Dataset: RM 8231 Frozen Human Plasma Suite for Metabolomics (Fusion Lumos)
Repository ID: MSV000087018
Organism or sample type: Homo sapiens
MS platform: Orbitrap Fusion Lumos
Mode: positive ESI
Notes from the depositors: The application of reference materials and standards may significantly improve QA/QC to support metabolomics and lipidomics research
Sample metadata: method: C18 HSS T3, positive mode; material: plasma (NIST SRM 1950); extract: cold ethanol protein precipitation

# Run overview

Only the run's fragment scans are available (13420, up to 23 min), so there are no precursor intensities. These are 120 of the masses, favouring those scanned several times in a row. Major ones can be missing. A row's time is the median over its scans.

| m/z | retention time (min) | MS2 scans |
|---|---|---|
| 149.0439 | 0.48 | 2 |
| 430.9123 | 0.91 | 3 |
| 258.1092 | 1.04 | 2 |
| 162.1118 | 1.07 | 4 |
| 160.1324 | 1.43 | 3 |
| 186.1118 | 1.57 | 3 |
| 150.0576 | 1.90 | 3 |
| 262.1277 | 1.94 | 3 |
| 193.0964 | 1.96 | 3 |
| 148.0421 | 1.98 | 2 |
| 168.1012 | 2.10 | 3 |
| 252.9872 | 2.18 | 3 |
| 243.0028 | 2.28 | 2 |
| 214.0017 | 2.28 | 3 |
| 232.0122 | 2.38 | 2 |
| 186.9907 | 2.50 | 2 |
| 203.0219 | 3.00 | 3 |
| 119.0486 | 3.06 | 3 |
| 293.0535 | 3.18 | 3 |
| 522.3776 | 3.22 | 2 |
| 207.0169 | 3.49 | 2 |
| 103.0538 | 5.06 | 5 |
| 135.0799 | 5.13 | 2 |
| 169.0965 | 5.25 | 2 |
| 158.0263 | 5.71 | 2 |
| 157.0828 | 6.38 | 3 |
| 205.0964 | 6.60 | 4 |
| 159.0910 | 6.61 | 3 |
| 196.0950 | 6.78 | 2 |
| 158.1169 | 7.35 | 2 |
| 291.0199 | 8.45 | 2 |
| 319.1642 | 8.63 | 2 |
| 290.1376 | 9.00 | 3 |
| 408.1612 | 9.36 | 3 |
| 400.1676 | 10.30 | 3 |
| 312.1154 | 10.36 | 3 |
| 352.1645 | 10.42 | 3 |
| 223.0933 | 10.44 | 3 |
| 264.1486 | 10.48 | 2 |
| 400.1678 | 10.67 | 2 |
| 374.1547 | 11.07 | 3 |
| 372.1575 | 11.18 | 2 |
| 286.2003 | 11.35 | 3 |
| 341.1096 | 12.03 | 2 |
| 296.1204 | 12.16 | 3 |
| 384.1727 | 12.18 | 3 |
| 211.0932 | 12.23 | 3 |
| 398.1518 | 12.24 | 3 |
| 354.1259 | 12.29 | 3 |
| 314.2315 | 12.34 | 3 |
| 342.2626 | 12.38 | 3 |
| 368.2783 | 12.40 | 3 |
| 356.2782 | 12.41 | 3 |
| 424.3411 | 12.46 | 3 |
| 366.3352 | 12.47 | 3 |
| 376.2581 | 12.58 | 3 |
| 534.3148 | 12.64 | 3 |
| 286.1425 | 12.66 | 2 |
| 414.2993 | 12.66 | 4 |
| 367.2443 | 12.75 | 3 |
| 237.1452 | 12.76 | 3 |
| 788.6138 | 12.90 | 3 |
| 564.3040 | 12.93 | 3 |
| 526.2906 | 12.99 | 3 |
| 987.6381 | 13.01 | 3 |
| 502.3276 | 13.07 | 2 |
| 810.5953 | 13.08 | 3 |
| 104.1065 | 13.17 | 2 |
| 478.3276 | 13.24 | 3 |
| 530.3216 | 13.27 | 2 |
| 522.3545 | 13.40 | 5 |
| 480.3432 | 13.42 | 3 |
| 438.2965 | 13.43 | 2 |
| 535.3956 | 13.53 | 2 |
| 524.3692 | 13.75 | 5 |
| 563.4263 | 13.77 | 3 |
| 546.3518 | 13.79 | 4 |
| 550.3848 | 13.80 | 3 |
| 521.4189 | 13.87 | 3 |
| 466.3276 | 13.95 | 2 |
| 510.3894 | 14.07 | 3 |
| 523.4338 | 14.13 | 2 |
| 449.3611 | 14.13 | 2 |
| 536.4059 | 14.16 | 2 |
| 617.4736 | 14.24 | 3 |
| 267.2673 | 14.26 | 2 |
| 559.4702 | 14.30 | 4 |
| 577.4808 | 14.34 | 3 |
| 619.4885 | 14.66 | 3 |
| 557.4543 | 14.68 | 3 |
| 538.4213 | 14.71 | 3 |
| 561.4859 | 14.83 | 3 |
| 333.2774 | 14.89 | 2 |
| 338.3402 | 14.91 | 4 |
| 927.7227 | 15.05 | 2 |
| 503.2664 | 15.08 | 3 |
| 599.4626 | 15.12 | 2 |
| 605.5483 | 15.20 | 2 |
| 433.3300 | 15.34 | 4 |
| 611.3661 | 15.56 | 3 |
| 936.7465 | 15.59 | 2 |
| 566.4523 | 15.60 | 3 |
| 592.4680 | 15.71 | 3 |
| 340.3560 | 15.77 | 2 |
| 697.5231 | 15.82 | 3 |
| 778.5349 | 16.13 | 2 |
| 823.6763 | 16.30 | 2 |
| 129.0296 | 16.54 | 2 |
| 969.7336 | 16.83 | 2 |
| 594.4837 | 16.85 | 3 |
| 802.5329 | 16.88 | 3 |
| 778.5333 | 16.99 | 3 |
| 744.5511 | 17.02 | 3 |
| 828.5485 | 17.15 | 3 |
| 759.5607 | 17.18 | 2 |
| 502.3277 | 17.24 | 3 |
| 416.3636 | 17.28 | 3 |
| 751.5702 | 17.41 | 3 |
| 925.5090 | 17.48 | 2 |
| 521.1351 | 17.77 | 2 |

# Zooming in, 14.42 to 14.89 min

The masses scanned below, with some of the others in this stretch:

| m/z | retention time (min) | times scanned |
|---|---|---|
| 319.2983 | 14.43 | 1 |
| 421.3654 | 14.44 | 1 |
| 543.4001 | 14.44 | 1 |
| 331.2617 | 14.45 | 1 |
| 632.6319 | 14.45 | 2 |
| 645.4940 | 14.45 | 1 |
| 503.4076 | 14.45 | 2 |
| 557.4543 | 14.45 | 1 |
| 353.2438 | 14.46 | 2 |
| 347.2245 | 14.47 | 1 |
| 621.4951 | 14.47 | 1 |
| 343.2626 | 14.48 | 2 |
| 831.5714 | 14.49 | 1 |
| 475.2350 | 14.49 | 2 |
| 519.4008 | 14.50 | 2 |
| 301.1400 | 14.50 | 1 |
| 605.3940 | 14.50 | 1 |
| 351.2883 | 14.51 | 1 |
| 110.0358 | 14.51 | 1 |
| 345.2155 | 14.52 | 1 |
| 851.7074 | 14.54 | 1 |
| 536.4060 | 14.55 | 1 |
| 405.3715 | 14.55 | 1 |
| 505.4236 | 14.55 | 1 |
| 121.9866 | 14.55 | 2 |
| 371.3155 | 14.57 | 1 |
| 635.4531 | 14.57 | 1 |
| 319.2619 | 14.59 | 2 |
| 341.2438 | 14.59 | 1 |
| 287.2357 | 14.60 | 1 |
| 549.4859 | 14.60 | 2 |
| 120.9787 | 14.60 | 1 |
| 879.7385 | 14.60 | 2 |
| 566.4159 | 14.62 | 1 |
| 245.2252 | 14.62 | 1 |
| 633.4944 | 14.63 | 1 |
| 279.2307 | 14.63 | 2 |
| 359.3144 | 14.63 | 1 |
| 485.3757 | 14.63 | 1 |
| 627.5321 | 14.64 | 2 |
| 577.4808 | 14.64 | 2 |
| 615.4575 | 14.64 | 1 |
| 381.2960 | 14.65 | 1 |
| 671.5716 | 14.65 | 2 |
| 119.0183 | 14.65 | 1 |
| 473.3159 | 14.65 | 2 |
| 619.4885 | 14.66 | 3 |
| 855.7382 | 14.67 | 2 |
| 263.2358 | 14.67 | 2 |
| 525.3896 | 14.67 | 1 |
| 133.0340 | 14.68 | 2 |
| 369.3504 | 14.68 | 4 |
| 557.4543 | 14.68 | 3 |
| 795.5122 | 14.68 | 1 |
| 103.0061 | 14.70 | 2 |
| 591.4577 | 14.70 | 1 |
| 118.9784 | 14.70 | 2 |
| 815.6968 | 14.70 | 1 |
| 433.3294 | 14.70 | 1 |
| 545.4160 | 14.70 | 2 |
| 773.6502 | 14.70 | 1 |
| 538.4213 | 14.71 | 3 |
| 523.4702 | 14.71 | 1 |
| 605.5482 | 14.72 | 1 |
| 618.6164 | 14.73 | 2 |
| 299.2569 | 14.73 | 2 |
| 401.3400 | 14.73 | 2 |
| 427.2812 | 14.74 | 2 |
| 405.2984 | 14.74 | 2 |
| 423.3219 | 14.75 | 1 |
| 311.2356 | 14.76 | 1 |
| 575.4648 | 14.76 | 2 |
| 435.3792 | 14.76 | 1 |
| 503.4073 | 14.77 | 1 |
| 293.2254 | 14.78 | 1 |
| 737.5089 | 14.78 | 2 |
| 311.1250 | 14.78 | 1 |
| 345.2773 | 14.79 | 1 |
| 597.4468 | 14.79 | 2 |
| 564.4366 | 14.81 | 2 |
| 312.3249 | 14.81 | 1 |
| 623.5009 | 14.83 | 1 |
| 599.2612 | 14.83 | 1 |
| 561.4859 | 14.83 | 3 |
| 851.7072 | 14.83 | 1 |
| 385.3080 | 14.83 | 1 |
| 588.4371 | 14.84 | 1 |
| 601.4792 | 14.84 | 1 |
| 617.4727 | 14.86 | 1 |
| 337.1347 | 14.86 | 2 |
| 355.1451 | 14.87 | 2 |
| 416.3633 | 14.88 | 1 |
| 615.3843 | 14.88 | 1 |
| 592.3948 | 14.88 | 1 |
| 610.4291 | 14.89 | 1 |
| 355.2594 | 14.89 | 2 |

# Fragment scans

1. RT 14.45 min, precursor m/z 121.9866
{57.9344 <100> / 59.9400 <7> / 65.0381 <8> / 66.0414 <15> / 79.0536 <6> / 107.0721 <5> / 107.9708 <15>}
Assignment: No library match. No formula scored well.

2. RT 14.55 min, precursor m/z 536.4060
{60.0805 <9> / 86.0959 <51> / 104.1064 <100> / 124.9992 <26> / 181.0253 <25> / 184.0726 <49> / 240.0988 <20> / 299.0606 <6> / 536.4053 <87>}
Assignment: Tentatively the lipid LPC O-20:1 (C28H58NO6P, [M+H]+).
Annotated peaks: 60.0805 = C3H10N+; 86.0959 = C5H12N+; 104.1064 = C5H14NO+; 124.9992 = C2H6O4P+; 181.0253 = C5H10O5P+; 184.0726 = C5H15NO4P+; 240.0988 = C8H19NO5P+; 536.4053 = precursor

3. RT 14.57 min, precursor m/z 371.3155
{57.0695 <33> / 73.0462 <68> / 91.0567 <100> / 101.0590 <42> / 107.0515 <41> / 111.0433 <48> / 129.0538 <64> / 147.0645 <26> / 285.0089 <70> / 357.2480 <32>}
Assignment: Composition C22H43O4+; not identified further. Some main peaks are unassigned, so the spectrum may be mixed.

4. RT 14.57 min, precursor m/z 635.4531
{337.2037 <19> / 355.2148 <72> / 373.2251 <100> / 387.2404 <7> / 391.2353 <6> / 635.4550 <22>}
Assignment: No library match. Tentative formulas, best first: C34H69O6P2+, score 0.76. Top candidate: [M+H]+ of C34H68O6P2. Under C34H69O6P2+: peaks explained: 391.2353 C16H41O6P2+, 387.2404 C17H41O5P2+, 373.2251 C16H39O5P2+, 355.2148 C16H37O4P2+, 337.2037 C16H35O3P2+.

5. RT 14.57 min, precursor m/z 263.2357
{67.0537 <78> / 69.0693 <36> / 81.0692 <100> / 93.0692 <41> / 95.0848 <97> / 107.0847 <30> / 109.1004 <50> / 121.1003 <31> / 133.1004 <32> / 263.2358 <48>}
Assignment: Composition C18H31O+; not identified further. Likely class: Fatty Acyls.
Annotated peaks: 67.0537 = C5H7+ (C13H24O lost); 69.0693 = C5H9+ (C13H22O lost); 81.0692 = C6H9+ (C12H22O lost); 93.0692 = C7H9+ (C11H22O lost); 95.0848 = C7H11+ (C11H20O lost); 107.0847 = C8H11+ (C10H20O lost); 109.1004 = C8H13+ (C10H18O lost); 121.1003 = C9H13+ (C9H18O lost); 133.1004 = C10H13+ (C8H18O lost); 263.2358 = precursor

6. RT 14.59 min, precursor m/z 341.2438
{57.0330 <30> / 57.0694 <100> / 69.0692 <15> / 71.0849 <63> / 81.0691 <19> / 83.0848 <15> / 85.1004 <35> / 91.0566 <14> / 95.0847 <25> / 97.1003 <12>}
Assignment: Composition C21H34NaO2+; not identified further. This ion alone may not settle the call.
Annotated peaks: 57.0330 = C3H5O+; 57.0694 = C4H9+; 69.0692 = C5H9+; 71.0849 = C5H11+; 81.0691 = C6H9+; 83.0848 = C6H11+; 85.1004 = C6H13+; 95.0847 = C7H11+; 97.1003 = C7H13+

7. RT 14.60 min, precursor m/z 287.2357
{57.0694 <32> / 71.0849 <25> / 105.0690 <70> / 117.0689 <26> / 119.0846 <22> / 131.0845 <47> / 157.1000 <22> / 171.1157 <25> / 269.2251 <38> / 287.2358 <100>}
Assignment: Composition C20H31O+; not identified further.
Annotated peaks: 57.0694 = C4H9+; 71.0849 = C5H11+; 105.0690 = C8H9+ (C12H22O lost); 117.0689 = C9H9+ (C11H22O lost); 119.0846 = C9H11+ (C11H20O lost); 131.0845 = C10H11+ (C10H20O lost); 157.1000 = C12H13+ (C8H18O lost); 171.1157 = C13H15+ (C7H16O lost); 269.2251 = C20H29+ (H2O lost); 287.2358 = precursor

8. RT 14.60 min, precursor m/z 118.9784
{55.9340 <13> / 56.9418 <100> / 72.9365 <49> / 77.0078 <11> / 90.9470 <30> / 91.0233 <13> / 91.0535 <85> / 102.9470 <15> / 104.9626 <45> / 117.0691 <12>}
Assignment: Likely iron adduct ion: FeC2H7O2+.

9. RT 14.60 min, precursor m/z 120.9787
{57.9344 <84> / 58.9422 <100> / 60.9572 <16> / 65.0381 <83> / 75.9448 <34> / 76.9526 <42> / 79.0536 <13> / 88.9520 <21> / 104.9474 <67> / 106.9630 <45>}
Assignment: Likely inorganic or metal-containing ion.

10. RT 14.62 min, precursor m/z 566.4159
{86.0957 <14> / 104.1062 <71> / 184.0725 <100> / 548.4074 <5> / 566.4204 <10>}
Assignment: Level 3: LPC 21:0 | C29H60NO7P | [M+H]+.
Annotated peaks: 86.0957 = C5H12N+; 104.1062 = C5H14NO+; 184.0725 = C5H15NO4P+; 566.4204 = precursor

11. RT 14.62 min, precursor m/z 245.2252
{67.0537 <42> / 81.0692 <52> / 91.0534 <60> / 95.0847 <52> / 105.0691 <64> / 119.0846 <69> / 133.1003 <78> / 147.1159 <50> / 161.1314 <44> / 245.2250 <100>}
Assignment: Composition C18H29+; not identified further.
Annotated peaks: 67.0537 = C5H7+ (C13H22 lost); 81.0692 = C6H9+ (C12H20 lost); 91.0534 = C7H7+ (C11H22 lost); 95.0847 = C7H11+ (C11H18 lost); 105.0691 = C8H9+ (C10H20 lost); 119.0846 = C9H11+ (C9H18 lost); 133.1003 = C10H13+ (C8H16 lost); 147.1159 = C11H15+ (C7H14 lost); 161.1314 = C12H17+ (C6H12 lost); 245.2250 = precursor

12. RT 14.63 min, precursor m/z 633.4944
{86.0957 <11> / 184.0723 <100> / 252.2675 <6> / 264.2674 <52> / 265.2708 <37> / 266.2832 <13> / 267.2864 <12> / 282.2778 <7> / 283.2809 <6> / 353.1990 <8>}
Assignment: Level 3: SM 29:1;O2 | C34H69N2O6P | [M+H]+. Sum composition; the individual chains are not resolved.
Annotated peaks: 86.0957 = C5H12N+; 184.0723 = C5H15NO4P+; 252.2675 = C17H34N+; 264.2674 = C18H34N+; 266.2832 = C18H36N+; 282.2778 = C18H36NO+

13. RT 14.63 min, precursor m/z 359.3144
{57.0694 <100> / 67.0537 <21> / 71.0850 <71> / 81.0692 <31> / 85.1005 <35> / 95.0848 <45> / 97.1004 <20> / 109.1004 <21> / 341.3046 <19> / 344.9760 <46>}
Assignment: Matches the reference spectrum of MG 18:0: C21H42O4, ion [M+H]+. Branching and the place of the chain on the backbone are not determined. Class: monoacylglycerol.
Annotated peaks: 57.0694 = C4H9+; 67.0537 = C5H7+; 71.0850 = C5H11+; 81.0692 = C6H9+; 85.1005 = C6H13+; 95.0848 = C7H11+; 97.1004 = C7H13+; 109.1004 = C8H13+

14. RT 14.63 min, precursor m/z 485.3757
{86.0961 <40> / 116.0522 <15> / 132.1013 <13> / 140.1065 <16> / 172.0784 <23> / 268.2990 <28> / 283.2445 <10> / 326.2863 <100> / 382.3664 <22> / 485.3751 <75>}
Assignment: Likely formula C27H52N2O3S ([M+H]+, ion C27H53N2O3S+). Likely class: Carboxylic acids and derivatives.
Annotated peaks: 86.0961 = C5H12N+; 116.0522 = C5H10NS+; 132.1013 = C6H14NO2+; 140.1065 = C8H14NO+; 172.0784 = C8H14NOS+; 268.2990 = C18H38N+; 283.2445 = C18H35S+; 326.2863 = C20H40NS+ (C7H13NO3 lost); 382.3664 = C24H48NO2+ (C3H5NOS lost); 485.3751 = precursor

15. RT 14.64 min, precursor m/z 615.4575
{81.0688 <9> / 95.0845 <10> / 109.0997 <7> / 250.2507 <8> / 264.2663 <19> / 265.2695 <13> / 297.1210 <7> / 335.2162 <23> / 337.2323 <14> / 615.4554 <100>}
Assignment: Best ion formula, uncertain: C36H64NaO6+. This ion alone may not settle the call.
Annotated peaks: 81.0688 = C6H9+; 95.0845 = C7H11+; 109.0997 = C8H13+; 335.2162 = C18H32NaO4+; 337.2323 = C18H34NaO4+; 615.4554 = precursor

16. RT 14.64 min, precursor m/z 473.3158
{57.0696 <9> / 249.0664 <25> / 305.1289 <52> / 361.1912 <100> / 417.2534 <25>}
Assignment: Likely formula C29H45O3P ([M+H]+, ion C29H46O3P+). Likely class: Benzene and substituted derivatives.
Candidates for C29H45O3P [M+H]+, with the chance of each: CC(C)(C)c1ccc(OP(C)(=O)Oc2ccc(C(C)(C)C)cc2C(C)(C)C)c(C(C)(C)C)c1: 0.25; bis(2,4-ditert-butylphenyl) methyl phosphite, COP(Oc1ccc(C(C)(C)C)cc1C(C)(C)C)Oc1ccc(C(C)(C)C)cc1C(C)(C)C: 0.14; Cc1cc(C(C)(C)C)c(OP(O)Oc2ccc(C(C)(C)C)cc2C(C)(C)C)c(C(C)(C)C)c1: 0.11; something else: 0.50
Annotated peaks: 57.0696 = C4H9+; 249.0664 = C13H14O3P+; 305.1289 = C17H22O3P+ (C12H24 lost); 361.1912 = C21H30O3P+ (C8H16 lost); 417.2534 = C25H38O3P+ (C4H8 lost)

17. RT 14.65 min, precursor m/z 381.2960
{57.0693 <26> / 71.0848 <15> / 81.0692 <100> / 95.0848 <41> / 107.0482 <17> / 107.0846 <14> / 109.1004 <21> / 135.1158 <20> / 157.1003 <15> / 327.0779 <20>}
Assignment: Likely the lipid MG 18:0 (C21H42O4, [M+Na]+). This ion alone may not settle the call.
Annotated peaks: 57.0693 = C4H9+; 71.0848 = C5H11+; 81.0692 = C6H9+; 95.0848 = C7H11+; 107.0482 = C7H7O+; 107.0846 = C8H11+; 109.1004 = C8H13+; 135.1158 = C10H15+

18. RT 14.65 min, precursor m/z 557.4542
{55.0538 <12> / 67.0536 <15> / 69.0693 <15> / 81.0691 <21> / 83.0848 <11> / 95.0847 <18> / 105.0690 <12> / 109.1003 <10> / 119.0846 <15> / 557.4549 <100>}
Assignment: Composition C36H61O4+; not identified further. Likely class: Fatty Acyls.
Annotated peaks: 55.0538 = C4H7+; 67.0536 = C5H7+; 69.0693 = C5H9+; 81.0691 = C6H9+; 83.0848 = C6H11+; 95.0847 = C7H11+; 105.0690 = C8H9+; 109.1003 = C8H13+; 119.0846 = C9H11+; 557.4549 = precursor

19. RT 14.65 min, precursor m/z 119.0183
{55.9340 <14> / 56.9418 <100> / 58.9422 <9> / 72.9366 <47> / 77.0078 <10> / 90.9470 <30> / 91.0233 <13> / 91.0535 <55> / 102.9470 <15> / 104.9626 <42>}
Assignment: Likely inorganic or metal-containing ion. This scan alone may not settle the call.

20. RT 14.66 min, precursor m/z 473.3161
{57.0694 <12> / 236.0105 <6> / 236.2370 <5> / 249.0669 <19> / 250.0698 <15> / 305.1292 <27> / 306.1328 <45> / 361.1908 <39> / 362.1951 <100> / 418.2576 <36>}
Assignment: Composition C29H46O3P+; not identified further. This scan alone may not settle the call. Some main peaks are unassigned, so the spectrum may be mixed.

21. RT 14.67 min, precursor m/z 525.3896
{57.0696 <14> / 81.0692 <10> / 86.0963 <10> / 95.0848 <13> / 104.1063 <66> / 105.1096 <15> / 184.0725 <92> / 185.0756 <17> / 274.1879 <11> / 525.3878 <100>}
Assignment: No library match. No formula scored well. Fragments with one fitting formula: 104.1063 C5H14NO+, 95.0848 C7H11+, 86.0963 C5H12N+, 81.0692 C6H9+, 57.0696 C4H9+. Commonly read as 104.1063 (choline), though other structures fit.

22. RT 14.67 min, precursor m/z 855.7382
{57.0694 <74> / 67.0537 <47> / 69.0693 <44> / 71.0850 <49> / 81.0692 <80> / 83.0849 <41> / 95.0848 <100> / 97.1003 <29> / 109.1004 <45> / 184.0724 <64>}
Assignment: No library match. No formula scored well. Fragments with one fitting formula: 109.1004 C8H13+, 97.1003 C7H13+, 95.0848 C7H11+, 83.0849 C6H11+, 81.0692 C6H9+, 71.0850 C5H11+, 69.0693 C5H9+, 67.0537 C5H7+, 57.0694 C4H9+.

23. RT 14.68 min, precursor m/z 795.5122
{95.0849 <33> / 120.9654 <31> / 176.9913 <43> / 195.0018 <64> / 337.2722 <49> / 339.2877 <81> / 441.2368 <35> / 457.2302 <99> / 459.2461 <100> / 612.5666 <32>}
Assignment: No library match. No formula scored well. Fragments with one fitting formula: 95.0849 C7H11+.

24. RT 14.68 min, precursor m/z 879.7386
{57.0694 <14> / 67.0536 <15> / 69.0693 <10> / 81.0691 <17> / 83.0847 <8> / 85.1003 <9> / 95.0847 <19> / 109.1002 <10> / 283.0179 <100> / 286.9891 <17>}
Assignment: Best ion formula, uncertain: C55H100NaO6+. This scan alone may not settle the call.

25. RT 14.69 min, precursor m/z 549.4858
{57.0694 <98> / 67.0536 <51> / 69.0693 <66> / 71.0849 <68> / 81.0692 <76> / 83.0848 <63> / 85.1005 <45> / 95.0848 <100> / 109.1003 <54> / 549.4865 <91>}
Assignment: Likely formula C35H66O5 ([M+H-H2O]+, ion C35H65O4+). Likely class: Glycerolipids.
Annotated peaks: 57.0694 = C4H9+; 67.0536 = C5H7+; 69.0693 = C5H9+; 71.0849 = C5H11+; 81.0692 = C6H9+; 83.0848 = C6H11+; 85.1005 = C6H13+; 95.0848 = C7H11+; 109.1003 = C8H13+; 549.4865 = precursor

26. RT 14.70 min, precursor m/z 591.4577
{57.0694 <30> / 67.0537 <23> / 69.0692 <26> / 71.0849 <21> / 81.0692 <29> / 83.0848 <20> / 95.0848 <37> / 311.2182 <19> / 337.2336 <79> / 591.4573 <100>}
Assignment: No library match. Tentative formulas, best first: C34H64NaO6+, score 0.13. Fragments with one fitting formula: 95.0848 C7H11+, 83.0848 C6H11+, 81.0692 C6H9+, 71.0849 C5H11+, 69.0692 C5H9+, 67.0537 C5H7+, 57.0694 C4H9+.

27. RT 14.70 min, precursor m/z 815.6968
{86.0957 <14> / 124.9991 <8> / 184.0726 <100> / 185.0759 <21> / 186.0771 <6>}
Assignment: Lipid: SM 42:1;O2 (C47H95N2O6P, [M+H]+).
Annotated peaks: 86.0957 = C5H12N+; 124.9991 = C2H6O4P+; 184.0726 = C5H15NO4P+

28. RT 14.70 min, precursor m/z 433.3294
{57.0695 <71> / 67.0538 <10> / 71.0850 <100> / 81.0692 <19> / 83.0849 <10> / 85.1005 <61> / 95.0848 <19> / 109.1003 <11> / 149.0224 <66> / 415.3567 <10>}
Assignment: [M+H]+ of C27H44O4; a weak lead is CCCCCCCCCCOC(=O)c1ccccc1C(=O)OCCC(C)CC(C)(C)C or something close to it. Likely class: Benzene and substituted derivatives.
Annotated peaks: 57.0695 = C4H9+; 67.0538 = C5H7+; 71.0850 = C5H11+; 81.0692 = C6H9+; 83.0849 = C6H11+; 85.1005 = C6H13+; 95.0848 = C7H11+; 109.1003 = C8H13+; 149.0224 = C8H5O3+

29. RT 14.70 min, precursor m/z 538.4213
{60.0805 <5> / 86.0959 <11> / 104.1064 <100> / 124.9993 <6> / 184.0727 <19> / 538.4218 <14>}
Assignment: Likely formula C28H60NO6P ([M+H]+, ion C28H61NO6P+). Likely class: Glycerophospholipids.
Annotated peaks: 60.0805 = C3H10N+; 86.0959 = C5H12N+; 104.1064 = C5H14NO+; 124.9993 = C2H6O4P+; 184.0727 = C5H15NO4P+; 538.4218 = precursor

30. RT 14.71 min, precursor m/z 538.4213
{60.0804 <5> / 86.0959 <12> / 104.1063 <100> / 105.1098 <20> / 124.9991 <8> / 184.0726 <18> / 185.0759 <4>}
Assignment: Likely formula C28H60NO6P ([M+H]+, ion C28H61NO6P+). Likely class: Glycerophospholipids.
Annotated peaks: 60.0804 = C3H10N+; 86.0959 = C5H12N+; 104.1063 = C5H14NO+; 124.9991 = C2H6O4P+; 184.0726 = C5H15NO4P+

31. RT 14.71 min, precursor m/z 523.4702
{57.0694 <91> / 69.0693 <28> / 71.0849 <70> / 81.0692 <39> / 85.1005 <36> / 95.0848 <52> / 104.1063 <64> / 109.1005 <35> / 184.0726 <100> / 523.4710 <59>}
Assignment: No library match. No formula scored well. Fragments with one fitting formula: 109.1005 C8H13+, 104.1063 C5H14NO+, 95.0848 C7H11+, 85.1005 C6H13+, 81.0692 C6H9+, 71.0849 C5H11+, 69.0693 C5H9+, 57.0694 C4H9+. Commonly read as 104.1063 (choline), though other structures fit.

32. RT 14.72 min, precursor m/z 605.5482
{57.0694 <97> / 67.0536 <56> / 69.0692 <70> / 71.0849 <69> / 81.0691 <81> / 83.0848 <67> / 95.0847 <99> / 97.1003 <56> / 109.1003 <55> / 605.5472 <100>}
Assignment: Composition C39H73O4+; not identified further. Likely class: Glycerolipids.
Annotated peaks: 57.0694 = C4H9+; 67.0536 = C5H7+; 69.0692 = C5H9+; 71.0849 = C5H11+; 81.0691 = C6H9+; 83.0848 = C6H11+; 95.0847 = C7H11+; 97.1003 = C7H13+; 109.1003 = C8H13+; 605.5472 = precursor

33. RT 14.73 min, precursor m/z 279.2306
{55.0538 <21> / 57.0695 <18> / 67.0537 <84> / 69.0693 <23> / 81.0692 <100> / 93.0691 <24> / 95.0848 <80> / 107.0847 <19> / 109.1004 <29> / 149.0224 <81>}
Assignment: Tentatively the lipid FA 18:2;O (C18H32O3, [M+H-H2O]+).
Annotated peaks: 55.0538 = C4H7+; 57.0695 = C4H9+; 67.0537 = C5H7+; 69.0693 = C5H9+; 81.0692 = C6H9+ (C12H22O2 lost); 93.0691 = C7H9+ (C11H22O2 lost); 95.0848 = C7H11+ (C11H20O2 lost); 107.0847 = C8H11+ (C10H20O2 lost); 109.1004 = C8H13+ (C10H18O2 lost)

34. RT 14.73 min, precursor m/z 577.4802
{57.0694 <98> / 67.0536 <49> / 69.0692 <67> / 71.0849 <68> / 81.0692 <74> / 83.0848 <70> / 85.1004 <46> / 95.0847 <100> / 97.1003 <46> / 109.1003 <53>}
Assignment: Composition C36H65O5+; not identified further. Likely class: Glycerolipids.
Annotated peaks: 57.0694 = C4H9+; 67.0536 = C5H7+; 69.0692 = C5H9+; 71.0849 = C5H11+; 81.0692 = C6H9+; 83.0848 = C6H11+; 85.1004 = C6H13+; 95.0847 = C7H11+; 97.1003 = C7H13+; 109.1003 = C8H13+

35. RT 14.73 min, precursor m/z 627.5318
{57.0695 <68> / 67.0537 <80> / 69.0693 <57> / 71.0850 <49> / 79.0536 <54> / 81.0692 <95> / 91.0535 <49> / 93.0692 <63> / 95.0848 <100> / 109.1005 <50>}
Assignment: Composition C39H72NaO4+; not identified further. This ion alone may not settle the call.
Annotated peaks: 57.0695 = C4H9+; 67.0537 = C5H7+; 69.0693 = C5H9+; 71.0850 = C5H11+; 79.0536 = C6H7+; 81.0692 = C6H9+; 91.0535 = C7H7+; 93.0692 = C7H9+; 95.0848 = C7H11+; 109.1005 = C8H13+

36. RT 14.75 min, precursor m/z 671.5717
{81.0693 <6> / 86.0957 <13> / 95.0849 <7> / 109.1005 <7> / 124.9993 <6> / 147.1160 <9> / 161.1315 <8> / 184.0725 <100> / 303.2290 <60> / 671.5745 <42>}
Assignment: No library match. No formula scored well. Fragments with one fitting formula: 161.1315 C12H17+, 147.1160 C11H15+, 109.1005 C8H13+, 95.0849 C7H11+, 86.0957 C5H12N+, 81.0693 C6H9+.

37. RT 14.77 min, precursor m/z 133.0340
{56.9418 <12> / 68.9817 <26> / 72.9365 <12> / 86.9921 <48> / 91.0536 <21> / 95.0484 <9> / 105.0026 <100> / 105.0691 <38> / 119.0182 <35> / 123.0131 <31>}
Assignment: Likely magnesium adduct ion: MgC3H9O4+.

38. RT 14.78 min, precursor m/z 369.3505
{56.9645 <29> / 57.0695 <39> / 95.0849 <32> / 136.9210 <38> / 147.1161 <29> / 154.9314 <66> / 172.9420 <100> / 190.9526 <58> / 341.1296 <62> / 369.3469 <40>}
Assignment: Composition C27H45+; not identified further. Some main peaks are unassigned, so the spectrum may be mixed.

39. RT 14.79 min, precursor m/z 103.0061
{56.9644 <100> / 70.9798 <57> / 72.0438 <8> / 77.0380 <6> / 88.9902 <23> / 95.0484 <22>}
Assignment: Likely calcium adduct ion: CaC2H7O2+.

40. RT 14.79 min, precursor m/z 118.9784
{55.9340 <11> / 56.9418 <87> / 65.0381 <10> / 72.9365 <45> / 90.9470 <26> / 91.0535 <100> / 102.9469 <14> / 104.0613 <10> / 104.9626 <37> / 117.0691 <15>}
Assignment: Likely iron adduct ion: FeC2H7O2+.

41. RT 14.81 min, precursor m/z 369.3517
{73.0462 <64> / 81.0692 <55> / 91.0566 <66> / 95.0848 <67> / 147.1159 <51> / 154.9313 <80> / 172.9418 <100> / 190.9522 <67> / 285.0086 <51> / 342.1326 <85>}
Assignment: Composition C27H45+; not identified further. Some main peaks are unassigned, so the spectrum may be mixed.

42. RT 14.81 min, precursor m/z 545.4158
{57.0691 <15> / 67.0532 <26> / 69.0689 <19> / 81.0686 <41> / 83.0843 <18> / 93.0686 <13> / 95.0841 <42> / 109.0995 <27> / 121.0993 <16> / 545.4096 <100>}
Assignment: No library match. No formula scored well. Fragments with one fitting formula: 69.0689 C5H9+, 67.0532 C5H7+, 57.0691 C4H9+.

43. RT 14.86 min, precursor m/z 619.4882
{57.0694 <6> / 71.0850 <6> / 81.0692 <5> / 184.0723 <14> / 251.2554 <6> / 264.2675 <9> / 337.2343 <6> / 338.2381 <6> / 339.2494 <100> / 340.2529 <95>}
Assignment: Best ion formula, uncertain: C36H68NaO6+.
Annotated peaks: 57.0694 = C4H9+; 71.0850 = C5H11+; 81.0692 = C6H9+; 337.2343 = C20H33O4+

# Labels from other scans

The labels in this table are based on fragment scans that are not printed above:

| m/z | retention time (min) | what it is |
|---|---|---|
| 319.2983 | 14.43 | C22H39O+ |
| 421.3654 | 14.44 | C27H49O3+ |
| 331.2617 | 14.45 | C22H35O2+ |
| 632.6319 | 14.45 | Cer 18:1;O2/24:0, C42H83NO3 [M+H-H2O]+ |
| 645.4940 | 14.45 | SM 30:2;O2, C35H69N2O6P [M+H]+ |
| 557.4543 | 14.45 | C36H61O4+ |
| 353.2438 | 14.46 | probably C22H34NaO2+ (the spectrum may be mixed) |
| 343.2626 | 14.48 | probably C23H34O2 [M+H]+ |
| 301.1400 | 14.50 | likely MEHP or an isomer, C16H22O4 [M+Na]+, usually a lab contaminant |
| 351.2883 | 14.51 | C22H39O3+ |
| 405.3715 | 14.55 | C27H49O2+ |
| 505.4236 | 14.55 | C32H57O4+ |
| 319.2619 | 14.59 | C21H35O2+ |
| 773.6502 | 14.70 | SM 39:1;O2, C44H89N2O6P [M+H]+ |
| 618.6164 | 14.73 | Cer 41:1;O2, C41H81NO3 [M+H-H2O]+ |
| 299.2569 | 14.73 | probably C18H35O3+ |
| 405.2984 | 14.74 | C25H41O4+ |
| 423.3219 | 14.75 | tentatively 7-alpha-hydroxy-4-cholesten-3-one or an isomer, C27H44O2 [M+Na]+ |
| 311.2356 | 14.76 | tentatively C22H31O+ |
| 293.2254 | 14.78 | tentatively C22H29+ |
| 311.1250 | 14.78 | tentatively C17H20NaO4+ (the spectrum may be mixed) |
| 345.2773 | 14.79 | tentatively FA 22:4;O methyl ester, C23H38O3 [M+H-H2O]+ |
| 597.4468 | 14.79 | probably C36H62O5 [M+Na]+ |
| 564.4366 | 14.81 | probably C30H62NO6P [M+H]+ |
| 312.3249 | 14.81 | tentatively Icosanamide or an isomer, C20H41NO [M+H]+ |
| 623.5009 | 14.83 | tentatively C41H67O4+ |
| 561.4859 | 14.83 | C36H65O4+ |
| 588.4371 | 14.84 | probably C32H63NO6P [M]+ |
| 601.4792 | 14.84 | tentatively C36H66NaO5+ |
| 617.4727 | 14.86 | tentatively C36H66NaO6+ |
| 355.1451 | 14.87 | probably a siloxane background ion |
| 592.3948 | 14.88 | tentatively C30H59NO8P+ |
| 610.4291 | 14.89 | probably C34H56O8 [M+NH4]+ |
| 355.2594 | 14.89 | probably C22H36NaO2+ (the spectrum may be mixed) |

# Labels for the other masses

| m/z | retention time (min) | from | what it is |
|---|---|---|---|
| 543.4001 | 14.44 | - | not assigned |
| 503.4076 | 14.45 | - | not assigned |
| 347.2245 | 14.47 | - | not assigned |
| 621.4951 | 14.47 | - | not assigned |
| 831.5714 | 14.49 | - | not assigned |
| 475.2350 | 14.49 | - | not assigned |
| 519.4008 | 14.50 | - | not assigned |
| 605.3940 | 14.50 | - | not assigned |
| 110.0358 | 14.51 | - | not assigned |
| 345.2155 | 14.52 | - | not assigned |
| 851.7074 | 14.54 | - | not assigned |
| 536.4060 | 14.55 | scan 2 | tentatively LPC O-20:1, C28H58NO6P [M+H]+ |
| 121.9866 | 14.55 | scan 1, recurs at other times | not assigned (perhaps background, or a peak's tail) |
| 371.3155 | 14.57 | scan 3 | probably C22H43O4+ (the spectrum may be mixed) |
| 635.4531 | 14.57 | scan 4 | not assigned |
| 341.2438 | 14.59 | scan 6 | probably C21H34NaO2+ |
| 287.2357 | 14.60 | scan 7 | C20H31O+ |
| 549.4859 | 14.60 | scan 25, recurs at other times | probably C35H66O5 [M+H-H2O]+ (perhaps background, or a peak's tail) |
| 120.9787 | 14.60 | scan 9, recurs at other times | probably an inorganic or metal-containing ion (perhaps background, or a peak's tail) |
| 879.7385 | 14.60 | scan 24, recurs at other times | tentatively C55H100NaO6+ (perhaps background, or a peak's tail) |
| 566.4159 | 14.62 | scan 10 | LPC 21:0, C29H60NO7P [M+H]+ |
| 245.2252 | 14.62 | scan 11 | C18H29+ |
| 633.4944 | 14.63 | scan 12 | SM 29:1;O2, C34H69N2O6P [M+H]+ |
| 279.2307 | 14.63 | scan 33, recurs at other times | tentatively FA 18:2;O, C18H32O3 [M+H-H2O]+ (perhaps background, or a peak's tail) |
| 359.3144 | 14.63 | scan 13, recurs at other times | putatively MG 18:0, C21H42O4 [M+H]+ (perhaps background, or a peak's tail) |
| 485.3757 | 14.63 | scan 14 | probably C27H52N2O3S [M+H]+ |
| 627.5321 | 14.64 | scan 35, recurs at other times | probably C39H72NaO4+ (perhaps background, or a peak's tail) |
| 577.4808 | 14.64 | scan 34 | C36H65O5+ |
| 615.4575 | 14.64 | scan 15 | tentatively C36H64NaO6+ |
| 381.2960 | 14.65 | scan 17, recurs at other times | likely MG 18:0, C21H42O4 [M+Na]+ (perhaps background, or a peak's tail) |
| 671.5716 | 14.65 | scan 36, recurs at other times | not assigned (perhaps background, or a peak's tail) |
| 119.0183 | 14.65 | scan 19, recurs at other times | probably an inorganic or metal-containing ion (perhaps background, or a peak's tail) |
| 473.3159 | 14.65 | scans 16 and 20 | probably C29H45O3P [M+H]+ |
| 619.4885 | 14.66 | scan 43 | tentatively C36H68NaO6+ |
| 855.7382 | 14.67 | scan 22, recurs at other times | not assigned (perhaps background, or a peak's tail) |
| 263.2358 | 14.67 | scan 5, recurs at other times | C18H31O+ (perhaps background, or a peak's tail) |
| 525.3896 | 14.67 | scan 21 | not assigned |
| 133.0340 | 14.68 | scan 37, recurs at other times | probably a magnesium adduct ion (perhaps background, or a peak's tail) |
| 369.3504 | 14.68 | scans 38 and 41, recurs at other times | probably C27H45+ (the spectrum may be mixed) (perhaps background, or a peak's tail) |
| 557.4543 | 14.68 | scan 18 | C36H61O4+ |
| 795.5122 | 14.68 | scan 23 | not assigned |
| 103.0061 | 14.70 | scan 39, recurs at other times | probably a calcium adduct ion (perhaps background, or a peak's tail) |
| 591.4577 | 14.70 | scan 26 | not assigned |
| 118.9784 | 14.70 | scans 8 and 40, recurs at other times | probably an iron adduct ion (perhaps background, or a peak's tail) |
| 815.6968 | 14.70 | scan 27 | SM 42:1;O2, C47H95N2O6P [M+H]+ |
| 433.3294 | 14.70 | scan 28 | tentatively CCCCCCCCCCOC(=O)c1ccccc1C(=O)OCCC(C)CC(C)(C)C or an isomer, C27H44O4 [M+H]+, usually a lab contaminant |
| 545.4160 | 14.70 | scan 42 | not assigned |
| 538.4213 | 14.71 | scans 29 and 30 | probably C28H60NO6P [M+H]+ |
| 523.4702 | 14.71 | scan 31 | not assigned |
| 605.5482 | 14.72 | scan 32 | C39H73O4+ |
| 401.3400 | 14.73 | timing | probably [M+H]+ of the molecule that gives 423.3219 (tentatively 7-alpha-hydroxy-4-cholesten-3-one or an isomer) |
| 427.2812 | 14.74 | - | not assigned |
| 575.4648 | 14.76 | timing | probably [M+H]+ of the molecule that gives 597.4468 (C36H62O5) |
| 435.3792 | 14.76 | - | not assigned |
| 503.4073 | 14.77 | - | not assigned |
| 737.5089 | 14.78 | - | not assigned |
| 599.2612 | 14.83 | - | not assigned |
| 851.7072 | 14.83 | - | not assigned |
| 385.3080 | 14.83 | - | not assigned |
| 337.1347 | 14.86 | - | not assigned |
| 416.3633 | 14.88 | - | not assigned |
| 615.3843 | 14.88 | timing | probably [M+Na]+ of the molecule that gives 610.4291 (C34H56O8) |

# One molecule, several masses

- At 14.75 min, 2 masses probably come from one molecule, tentatively 7-alpha-hydroxy-4-cholesten-3-one or an isomer (C27H44O2): 423.3219 [M+Na]+ and 401.3400 [M+H]+.
- At 14.79 min, 2 masses probably come from one molecule, C36H62O5: 597.4468 [M+Na]+ and 575.4648 [M+H]+.
- At 14.89 min, 2 masses probably come from one molecule, C34H56O8: 610.4291 [M+NH4]+ and 615.3843 [M+Na]+.